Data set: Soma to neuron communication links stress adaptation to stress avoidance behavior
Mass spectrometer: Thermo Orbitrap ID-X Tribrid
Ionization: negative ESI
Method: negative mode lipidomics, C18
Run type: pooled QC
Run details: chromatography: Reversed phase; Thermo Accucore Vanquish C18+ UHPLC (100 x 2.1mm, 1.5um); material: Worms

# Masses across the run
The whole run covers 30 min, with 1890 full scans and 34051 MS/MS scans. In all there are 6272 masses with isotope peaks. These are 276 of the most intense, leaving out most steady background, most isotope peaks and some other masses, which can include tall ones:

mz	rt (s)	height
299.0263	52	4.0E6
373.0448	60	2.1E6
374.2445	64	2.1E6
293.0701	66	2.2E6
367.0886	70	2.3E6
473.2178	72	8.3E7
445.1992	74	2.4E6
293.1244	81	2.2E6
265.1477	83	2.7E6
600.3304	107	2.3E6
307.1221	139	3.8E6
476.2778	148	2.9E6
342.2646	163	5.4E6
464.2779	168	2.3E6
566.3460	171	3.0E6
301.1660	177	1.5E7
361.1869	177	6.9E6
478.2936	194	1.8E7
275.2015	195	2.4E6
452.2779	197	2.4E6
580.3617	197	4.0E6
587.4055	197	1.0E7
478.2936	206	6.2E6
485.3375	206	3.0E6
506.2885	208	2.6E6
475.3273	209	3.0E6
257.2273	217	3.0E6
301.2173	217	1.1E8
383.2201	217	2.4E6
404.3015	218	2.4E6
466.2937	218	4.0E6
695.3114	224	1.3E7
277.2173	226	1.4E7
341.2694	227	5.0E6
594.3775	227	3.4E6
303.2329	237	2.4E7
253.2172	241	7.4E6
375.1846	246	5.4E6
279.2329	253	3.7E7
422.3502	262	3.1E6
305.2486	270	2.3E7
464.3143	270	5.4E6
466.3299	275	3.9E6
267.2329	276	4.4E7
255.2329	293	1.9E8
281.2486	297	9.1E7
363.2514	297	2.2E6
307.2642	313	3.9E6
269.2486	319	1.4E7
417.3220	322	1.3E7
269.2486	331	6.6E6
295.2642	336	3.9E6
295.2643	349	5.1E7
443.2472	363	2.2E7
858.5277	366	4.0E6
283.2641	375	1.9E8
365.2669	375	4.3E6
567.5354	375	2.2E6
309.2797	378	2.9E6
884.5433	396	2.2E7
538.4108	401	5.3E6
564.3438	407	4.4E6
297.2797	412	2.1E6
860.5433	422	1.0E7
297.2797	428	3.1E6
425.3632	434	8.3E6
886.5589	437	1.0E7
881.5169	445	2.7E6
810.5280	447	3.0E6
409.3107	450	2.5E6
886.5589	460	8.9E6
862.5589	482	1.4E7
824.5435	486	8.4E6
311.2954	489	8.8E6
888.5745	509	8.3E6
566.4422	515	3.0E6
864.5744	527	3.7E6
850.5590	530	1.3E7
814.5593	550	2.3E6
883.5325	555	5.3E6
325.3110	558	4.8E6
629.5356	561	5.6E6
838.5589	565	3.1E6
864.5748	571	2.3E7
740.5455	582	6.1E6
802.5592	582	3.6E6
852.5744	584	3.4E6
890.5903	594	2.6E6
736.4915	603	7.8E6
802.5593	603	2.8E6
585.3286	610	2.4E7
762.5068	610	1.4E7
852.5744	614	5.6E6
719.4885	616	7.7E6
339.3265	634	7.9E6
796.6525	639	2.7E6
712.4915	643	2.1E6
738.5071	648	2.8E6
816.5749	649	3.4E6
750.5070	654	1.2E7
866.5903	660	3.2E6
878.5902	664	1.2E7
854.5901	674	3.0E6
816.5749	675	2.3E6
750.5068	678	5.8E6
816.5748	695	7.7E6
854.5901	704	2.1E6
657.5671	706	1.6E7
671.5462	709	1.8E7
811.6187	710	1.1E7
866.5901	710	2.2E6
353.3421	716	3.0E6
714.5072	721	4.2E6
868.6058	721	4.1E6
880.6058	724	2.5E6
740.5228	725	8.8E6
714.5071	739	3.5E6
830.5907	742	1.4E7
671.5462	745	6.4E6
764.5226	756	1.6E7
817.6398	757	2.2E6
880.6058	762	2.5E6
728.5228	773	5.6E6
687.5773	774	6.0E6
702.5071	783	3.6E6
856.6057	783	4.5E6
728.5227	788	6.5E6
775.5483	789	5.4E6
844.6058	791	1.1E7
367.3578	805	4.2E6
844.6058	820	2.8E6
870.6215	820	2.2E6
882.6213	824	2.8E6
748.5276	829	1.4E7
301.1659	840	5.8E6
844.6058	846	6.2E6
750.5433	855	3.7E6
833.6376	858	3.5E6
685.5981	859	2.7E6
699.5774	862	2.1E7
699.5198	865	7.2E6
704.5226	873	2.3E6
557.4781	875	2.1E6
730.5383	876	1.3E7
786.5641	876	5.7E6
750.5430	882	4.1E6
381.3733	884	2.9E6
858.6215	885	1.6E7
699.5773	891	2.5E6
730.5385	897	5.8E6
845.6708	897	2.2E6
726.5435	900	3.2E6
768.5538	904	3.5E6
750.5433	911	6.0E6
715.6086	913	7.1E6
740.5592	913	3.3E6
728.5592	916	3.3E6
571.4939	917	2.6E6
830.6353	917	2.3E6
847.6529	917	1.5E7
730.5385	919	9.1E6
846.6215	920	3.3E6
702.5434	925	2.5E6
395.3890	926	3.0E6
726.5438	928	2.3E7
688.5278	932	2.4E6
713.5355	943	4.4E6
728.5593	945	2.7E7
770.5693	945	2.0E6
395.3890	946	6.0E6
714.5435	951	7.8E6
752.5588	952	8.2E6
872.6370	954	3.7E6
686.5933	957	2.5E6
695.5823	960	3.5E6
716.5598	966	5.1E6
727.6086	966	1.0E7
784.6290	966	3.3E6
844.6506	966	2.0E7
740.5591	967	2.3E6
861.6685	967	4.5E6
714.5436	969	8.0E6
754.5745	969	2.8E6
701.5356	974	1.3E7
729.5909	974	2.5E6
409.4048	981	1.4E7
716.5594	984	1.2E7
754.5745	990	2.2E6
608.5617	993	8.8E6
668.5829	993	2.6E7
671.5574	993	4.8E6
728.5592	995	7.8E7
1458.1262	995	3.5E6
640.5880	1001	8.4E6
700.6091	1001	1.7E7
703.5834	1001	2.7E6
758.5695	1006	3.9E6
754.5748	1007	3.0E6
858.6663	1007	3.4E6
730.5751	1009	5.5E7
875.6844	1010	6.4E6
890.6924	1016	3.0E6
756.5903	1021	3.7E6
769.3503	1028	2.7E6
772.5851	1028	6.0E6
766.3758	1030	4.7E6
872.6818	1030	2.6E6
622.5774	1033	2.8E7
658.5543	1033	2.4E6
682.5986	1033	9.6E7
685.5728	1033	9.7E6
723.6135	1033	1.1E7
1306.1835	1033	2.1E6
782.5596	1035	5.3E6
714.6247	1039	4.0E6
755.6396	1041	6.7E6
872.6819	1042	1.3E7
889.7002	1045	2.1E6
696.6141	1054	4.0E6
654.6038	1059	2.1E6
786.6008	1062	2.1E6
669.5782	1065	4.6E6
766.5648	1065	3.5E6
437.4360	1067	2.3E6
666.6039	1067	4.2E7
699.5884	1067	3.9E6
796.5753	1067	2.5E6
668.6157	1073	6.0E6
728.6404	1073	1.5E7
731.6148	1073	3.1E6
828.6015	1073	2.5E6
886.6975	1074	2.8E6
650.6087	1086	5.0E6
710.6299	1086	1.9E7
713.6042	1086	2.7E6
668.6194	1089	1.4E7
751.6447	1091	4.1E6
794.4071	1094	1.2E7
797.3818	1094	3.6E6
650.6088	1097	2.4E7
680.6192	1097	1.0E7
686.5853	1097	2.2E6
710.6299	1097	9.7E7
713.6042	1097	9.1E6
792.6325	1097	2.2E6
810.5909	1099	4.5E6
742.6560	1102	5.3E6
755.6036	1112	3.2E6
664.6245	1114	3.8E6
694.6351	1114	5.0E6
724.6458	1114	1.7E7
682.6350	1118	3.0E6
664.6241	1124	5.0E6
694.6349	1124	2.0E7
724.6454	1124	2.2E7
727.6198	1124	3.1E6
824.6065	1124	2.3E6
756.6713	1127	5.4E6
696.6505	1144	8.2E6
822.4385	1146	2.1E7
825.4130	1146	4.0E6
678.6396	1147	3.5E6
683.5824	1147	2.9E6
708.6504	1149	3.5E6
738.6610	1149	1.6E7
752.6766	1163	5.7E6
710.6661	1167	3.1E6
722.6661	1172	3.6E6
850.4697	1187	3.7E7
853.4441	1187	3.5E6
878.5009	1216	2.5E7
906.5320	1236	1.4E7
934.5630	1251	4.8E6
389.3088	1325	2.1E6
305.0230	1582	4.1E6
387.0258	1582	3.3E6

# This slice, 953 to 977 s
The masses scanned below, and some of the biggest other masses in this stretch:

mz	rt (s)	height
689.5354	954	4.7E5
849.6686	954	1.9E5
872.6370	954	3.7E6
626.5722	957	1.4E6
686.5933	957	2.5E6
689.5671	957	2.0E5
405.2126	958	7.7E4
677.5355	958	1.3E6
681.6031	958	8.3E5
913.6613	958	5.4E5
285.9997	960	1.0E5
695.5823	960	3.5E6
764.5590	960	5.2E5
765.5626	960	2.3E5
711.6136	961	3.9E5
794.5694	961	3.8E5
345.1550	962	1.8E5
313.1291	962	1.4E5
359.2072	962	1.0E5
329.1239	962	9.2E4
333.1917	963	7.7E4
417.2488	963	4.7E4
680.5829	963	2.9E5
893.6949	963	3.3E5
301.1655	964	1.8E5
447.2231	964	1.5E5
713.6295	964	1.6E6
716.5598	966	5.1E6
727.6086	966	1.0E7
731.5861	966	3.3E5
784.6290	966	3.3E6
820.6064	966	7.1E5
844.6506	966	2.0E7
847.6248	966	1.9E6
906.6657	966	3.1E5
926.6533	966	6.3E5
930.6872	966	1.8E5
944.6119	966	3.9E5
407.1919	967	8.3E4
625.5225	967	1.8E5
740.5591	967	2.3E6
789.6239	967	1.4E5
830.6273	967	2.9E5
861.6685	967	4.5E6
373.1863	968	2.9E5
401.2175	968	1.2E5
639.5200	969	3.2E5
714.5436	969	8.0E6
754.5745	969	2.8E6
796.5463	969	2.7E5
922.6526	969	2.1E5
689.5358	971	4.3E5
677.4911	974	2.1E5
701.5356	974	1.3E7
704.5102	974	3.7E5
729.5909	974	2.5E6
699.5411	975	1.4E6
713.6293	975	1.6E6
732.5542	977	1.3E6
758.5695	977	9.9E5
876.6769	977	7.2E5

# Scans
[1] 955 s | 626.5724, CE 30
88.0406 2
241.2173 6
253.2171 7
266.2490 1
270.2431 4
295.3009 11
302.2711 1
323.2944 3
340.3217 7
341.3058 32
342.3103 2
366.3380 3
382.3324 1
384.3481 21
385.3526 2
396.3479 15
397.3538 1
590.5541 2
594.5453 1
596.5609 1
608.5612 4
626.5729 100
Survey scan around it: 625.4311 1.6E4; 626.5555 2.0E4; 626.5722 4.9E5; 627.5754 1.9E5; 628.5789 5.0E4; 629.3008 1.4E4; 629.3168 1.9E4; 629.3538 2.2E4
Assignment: The ion is C38H76NO5-. Estimated probability 1.00.
Peaks:
  88.0406 C3H6NO2-
  241.2173 C15H29O2-
  253.2171 C16H29O2-
  266.2490 C17H32NO-
  270.2431 C16H32NO2-
  295.3009 C20H39O-
  340.3217 C21H42NO2-
  341.3058 C21H41O3-
  366.3380 C23H44NO2-
  384.3481 C23H46NO3-
  396.3479 C24H46NO3-
  608.5612 C38H74NO4- (loss of H2O)
  626.5729 precursor

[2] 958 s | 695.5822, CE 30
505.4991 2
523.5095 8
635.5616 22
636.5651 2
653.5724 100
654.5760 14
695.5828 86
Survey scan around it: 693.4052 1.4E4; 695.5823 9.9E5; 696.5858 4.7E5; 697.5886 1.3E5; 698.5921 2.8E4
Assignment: The ion is C42H79O7-. Estimated probability 0.99.
Peaks:
  523.5095 C34H67O3-
  635.5616 C40H75O5- (loss of C2H4O2)
  653.5724 C40H77O6- (loss of C2H2O)
  695.5828 precursor

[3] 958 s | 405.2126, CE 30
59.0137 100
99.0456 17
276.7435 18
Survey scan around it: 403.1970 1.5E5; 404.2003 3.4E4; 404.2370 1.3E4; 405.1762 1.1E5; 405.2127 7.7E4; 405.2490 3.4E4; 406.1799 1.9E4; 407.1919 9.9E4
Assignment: The ion is C19H33O9-. Estimated probability 0.93.
Peaks:
  59.0137 C2H3O2-
  99.0456 C5H7O2-

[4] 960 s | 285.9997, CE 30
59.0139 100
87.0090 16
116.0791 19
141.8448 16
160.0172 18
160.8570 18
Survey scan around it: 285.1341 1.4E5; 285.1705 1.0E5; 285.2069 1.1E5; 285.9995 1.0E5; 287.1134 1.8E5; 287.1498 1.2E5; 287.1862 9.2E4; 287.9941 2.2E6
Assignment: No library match. Formula candidates: C6H10ClN3O6P- 0.19; C7H10Cl2N3O5- 0.15. The spectrum may be mixed.

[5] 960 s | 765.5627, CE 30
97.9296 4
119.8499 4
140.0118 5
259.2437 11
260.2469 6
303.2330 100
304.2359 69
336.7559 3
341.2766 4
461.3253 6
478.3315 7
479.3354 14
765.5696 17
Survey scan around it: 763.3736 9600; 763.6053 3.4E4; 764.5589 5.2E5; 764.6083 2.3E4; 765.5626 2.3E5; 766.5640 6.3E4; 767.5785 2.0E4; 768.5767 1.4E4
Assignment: Tentative composition C44H79NO7P-.

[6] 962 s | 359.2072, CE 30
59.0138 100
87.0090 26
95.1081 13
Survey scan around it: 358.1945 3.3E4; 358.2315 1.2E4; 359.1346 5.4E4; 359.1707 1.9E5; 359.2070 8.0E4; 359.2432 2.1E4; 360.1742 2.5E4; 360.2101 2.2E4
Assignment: The ion is C18H31O7-. Estimated probability 0.91.
Peaks:
  59.0138 C2H3O2-
  87.0090 C3H3O3-

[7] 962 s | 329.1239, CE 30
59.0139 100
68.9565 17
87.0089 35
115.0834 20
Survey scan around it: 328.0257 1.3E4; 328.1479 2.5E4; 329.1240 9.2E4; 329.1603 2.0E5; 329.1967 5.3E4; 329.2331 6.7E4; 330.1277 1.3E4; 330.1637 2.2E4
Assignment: The ion is C15H21O8-. Estimated probability 0.94.
Peaks:
  59.0139 C2H3O2-
  87.0089 C3H3O3-

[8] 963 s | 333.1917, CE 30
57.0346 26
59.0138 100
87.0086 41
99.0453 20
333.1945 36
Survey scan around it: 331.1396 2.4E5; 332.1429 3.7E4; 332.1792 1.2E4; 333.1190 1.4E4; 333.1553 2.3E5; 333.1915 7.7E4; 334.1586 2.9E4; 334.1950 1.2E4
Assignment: The ion is C16H29O7-. Another ion of the same compound would help confirm this. Estimated probability 0.94.
Peaks:
  57.0346 C3H5O-
  59.0138 C2H3O2-
  87.0086 C3H3O3-
  99.0453 C5H7O2-
  333.1945 precursor

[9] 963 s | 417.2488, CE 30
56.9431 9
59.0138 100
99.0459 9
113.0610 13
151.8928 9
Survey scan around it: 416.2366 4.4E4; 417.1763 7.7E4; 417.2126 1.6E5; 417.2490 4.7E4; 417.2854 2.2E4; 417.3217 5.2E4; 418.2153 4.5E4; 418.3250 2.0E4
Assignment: The ion is C21H37O8-. Estimated probability 0.95.
Peaks:
  59.0138 C2H3O2-
  99.0459 C5H7O2-
  113.0610 C6H9O2-

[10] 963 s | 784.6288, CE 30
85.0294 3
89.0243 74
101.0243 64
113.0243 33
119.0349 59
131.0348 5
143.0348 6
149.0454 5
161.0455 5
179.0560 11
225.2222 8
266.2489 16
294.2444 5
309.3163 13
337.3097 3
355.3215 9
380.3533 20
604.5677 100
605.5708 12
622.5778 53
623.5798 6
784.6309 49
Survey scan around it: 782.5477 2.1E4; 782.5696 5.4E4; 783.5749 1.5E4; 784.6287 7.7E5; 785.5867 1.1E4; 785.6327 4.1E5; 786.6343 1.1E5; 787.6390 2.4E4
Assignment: Lipid HexCer 39:1;O3 (C45H87NO9, [M-H]-); chains and positions are not fixed. Estimated probability 0.92.
Peaks:
  89.0243 C3H5O3-
  101.0243 C4H5O3-
  113.0243 C5H5O3-
  119.0349 C4H7O4-
  131.0348 C5H7O4-
  143.0348 C6H7O4-
  149.0454 C5H9O5-
  161.0455 C6H9O5-
  179.0560 C6H11O6-
  225.2222 C15H29O-
  266.2489 C17H32NO-
  294.2444 C18H32NO2-
  309.3163 C21H41O-
  355.3215 C22H43O3-
  380.3533 C24H46NO2-
  604.5677 C39H74NO3-
  622.5778 C39H76NO4-
  784.6309 precursor

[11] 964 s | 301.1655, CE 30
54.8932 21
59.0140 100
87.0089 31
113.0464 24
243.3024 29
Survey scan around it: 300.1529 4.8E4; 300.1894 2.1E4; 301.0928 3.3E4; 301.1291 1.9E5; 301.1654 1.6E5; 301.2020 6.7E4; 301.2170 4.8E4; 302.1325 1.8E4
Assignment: The ion is C15H25O6-. Estimated probability 0.95.
Peaks:
  59.0140 C2H3O2-
  87.0089 C3H3O3-

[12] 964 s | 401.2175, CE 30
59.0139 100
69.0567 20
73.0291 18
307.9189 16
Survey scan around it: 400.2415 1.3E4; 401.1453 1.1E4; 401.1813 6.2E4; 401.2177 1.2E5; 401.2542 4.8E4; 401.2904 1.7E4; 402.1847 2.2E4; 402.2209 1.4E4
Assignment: The ion is C20H33O8-. Estimated probability 1.00.
Peaks:
  59.0139 C2H3O2-
  73.0291 C3H5O2-

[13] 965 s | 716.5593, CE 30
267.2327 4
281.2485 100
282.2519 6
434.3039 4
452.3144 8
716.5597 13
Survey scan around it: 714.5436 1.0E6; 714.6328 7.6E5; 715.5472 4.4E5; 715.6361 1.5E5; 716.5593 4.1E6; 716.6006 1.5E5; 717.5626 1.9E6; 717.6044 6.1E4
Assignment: Likely formula C40H80NO7P ([M-H]-, ion C40H79NO7P-). Estimated probability 0.98.
Peaks:
  267.2327 C17H31O2-
  281.2485 C18H33O2-
  434.3039 C22H45NO5P-
  452.3144 C22H47NO6P-
  716.5597 precursor

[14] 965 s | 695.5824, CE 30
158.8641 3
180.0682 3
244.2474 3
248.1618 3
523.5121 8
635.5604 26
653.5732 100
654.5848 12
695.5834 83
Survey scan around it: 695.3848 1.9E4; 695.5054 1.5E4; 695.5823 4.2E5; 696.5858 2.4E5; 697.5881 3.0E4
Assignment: The ion is C42H79O7-. Estimated probability 0.99.
Peaks:
  635.5604 C40H75O5- (loss of C2H4O2)
  653.5732 C40H77O6- (loss of C2H2O)
  695.5834 precursor

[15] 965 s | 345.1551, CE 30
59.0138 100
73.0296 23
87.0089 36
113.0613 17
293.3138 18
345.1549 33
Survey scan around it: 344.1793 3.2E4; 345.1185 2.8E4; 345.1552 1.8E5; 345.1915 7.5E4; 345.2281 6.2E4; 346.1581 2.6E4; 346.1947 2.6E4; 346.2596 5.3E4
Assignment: The ion is C16H25O8-. Estimated probability 0.99.
Peaks:
  59.0138 C2H3O2-
  73.0296 C3H5O2-
  87.0089 C3H3O3-
  113.0613 C6H9O2-
  345.1549 precursor

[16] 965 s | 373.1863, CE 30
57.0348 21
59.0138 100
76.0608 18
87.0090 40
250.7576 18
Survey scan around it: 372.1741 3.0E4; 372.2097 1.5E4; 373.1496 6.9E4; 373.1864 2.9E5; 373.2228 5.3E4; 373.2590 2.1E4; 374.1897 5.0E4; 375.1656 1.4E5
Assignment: The ion is C18H29O8-. Estimated probability 0.97.
Peaks:
  57.0348 C3H5O-
  59.0138 C2H3O2-
  87.0090 C3H3O3-

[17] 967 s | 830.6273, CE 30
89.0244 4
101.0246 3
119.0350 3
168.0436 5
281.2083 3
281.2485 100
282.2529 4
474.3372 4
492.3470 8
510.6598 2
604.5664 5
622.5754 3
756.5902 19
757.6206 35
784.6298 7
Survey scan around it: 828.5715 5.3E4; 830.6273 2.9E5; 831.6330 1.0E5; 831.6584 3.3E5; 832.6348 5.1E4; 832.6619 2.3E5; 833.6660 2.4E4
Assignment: The ion is C46H89NO9P-. Estimated probability 1.00. Class: Glycerophospholipids.
Peaks:
  168.0436 C4H11NO4P-
  281.2485 C18H33O2-
  492.3470 C25H51NO6P-
  604.5664 C39H74NO3-
  756.5902 C43H83NO7P- (loss of C3H6O2)

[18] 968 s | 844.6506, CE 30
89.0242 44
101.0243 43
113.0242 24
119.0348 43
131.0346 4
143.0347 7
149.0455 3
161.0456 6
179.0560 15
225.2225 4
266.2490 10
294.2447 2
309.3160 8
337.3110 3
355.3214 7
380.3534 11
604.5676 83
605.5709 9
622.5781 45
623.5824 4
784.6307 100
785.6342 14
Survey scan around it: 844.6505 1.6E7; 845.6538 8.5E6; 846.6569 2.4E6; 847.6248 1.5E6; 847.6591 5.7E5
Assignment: Likely formula C45H87NO9 ([M+CH3COO]-, ion C47H90NO11-). Estimated probability 0.99.
Peaks:
  89.0242 C3H5O3-
  101.0243 C4H5O3-
  113.0242 C5H5O3-
  119.0348 C4H7O4-
  143.0347 C6H7O4-
  161.0456 C6H9O5-
  179.0560 C6H11O6-
  266.2490 C17H32NO-
  309.3160 C21H41O-
  355.3214 C22H43O3-
  380.3534 C24H46NO2-
  604.5676 C39H74NO3-
  622.5781 C39H76NO4-
  784.6307 C45H86NO9- (loss of C2H4O2)

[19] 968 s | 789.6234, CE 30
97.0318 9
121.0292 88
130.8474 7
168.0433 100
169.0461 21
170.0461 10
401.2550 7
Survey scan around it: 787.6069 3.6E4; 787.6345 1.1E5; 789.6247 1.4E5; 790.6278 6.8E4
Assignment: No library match. Formula: undetermined.

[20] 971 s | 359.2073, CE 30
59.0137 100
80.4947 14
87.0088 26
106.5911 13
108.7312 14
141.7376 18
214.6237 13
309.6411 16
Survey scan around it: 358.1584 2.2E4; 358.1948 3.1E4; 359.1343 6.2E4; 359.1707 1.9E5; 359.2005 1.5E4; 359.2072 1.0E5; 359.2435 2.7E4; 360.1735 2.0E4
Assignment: The ion is C18H31O7-. Estimated probability 0.98. The spectrum may be mixed.
Peaks:
  59.0137 C2H3O2-
  87.0088 C3H3O3-

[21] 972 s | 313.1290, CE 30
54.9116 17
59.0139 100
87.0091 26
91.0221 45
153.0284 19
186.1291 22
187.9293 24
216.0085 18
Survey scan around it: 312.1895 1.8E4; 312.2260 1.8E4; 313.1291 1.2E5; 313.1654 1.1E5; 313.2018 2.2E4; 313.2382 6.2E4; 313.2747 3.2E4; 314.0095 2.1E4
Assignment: Tentative composition C15H21O7-. Another ion of the same compound would help confirm this. The spectrum may be mixed.

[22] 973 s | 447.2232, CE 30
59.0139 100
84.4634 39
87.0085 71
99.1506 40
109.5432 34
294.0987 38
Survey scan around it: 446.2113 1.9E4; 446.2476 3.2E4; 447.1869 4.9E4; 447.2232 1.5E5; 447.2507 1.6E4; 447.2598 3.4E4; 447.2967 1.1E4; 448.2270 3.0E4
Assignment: Tentative composition C21H35O10-. Estimated probability 0.89.
Peaks:
  59.0139 C2H3O2-
  87.0085 C3H3O3-

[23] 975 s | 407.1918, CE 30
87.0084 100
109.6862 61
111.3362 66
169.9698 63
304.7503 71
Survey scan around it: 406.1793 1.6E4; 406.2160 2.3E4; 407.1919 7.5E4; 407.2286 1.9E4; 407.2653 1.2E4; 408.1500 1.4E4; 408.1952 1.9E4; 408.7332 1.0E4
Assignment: Tentative composition C18H31O10-. Much of the strong signal is not assigned to this ion.

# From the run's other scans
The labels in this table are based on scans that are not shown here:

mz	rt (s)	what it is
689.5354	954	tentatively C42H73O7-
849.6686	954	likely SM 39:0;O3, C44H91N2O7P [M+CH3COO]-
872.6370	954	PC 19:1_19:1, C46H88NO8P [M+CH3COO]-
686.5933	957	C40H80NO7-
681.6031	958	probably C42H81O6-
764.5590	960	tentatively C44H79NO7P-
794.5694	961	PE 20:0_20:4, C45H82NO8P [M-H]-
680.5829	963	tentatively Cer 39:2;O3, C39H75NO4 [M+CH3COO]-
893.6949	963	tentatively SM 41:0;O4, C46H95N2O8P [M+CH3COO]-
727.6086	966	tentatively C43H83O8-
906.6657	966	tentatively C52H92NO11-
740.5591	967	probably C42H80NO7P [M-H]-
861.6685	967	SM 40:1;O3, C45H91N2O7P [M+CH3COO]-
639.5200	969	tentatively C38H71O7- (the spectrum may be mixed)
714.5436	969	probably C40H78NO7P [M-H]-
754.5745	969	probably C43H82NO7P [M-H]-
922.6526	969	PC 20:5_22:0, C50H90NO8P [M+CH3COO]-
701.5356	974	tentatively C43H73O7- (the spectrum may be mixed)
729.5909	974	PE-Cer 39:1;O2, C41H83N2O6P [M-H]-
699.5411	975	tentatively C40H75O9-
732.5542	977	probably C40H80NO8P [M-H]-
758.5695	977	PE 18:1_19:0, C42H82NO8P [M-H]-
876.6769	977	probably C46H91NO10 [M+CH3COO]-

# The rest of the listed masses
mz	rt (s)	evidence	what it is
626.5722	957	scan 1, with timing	probably [M-H]- of the molecule that gives 686.5933 (C38H77NO5)
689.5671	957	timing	probably [M+NO3]- of the molecule that gives 686.5933 (C38H77NO5)
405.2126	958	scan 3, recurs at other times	C19H33O9- (perhaps background, or a peak's tail)
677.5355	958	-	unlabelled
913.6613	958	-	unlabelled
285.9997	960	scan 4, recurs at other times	unlabelled (perhaps background, or a peak's tail)
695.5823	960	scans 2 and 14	C42H79O7-
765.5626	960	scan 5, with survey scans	probably an isotope peak of 764.5590
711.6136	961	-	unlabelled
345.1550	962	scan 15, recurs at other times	C16H25O8- (perhaps background, or a peak's tail)
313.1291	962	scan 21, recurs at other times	tentatively C15H21O7- (the spectrum may be mixed) (perhaps background, or a peak's tail)
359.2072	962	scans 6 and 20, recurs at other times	C18H31O7- (perhaps background, or a peak's tail)
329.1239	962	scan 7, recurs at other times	C15H21O8- (perhaps background, or a peak's tail)
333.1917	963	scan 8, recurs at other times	probably C16H29O7- (perhaps background, or a peak's tail)
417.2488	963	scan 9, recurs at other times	C21H37O8- (perhaps background, or a peak's tail)
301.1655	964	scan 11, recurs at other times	C15H25O6- (perhaps background, or a peak's tail)
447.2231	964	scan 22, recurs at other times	tentatively C21H35O10- (perhaps background, or a peak's tail)
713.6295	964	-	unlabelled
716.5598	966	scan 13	probably C40H80NO7P [M-H]-
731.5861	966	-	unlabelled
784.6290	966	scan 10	HexCer 39:1;O3, C45H87NO9 [M-H]-
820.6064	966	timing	probably [M+Cl]- of the molecule that gives 784.6290 (HexCer 39:1;O3)
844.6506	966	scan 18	probably C45H87NO9 [M+CH3COO]-
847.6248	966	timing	probably [M+NO3]- of the molecule that gives 784.6290 (HexCer 39:1;O3)
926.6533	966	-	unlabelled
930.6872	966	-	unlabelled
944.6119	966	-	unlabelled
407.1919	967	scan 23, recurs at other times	tentatively C18H31O10- (the spectrum may be mixed) (perhaps background, or a peak's tail)
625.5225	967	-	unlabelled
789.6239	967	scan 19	unlabelled
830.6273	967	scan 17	C46H89NO9P-
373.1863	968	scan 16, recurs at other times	C18H29O8- (perhaps background, or a peak's tail)
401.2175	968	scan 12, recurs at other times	C20H33O8- (perhaps background, or a peak's tail)
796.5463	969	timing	probably [M-H+CH3COONa]- of the molecule that gives 714.5436 (C40H78NO7P)
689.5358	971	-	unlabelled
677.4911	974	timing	probably [M+Cl]- of the molecule that gives 701.5356 (tentatively C41H70O5)
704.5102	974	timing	probably [M+NO3]- of the molecule that gives 701.5356 (tentatively C41H70O5)
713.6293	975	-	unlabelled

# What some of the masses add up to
- At 957 s, 3 masses probably come from one molecule, C38H77NO5: 686.5933 [M+CH3COO]-, 626.5722 [M-H]- and 689.5671 [M+NO3]-.
- At 966 s, 3 masses probably come from one molecule, HexCer 39:1;O3 (C45H87NO9): 784.6290 [M-H]-, 820.6064 [M+Cl]- and 847.6248 [M+NO3]-.
- At 969 s, 2 masses probably come from one molecule, C40H78NO7P: 714.5436 [M-H]- and 796.5463 [M-H+CH3COONa]-.
- At 974 s, 3 masses probably come from one molecule, C41H70O5: 701.5356 [M+CH3COO]-, 677.4911 [M+Cl]- and 704.5102 [M+NO3]-.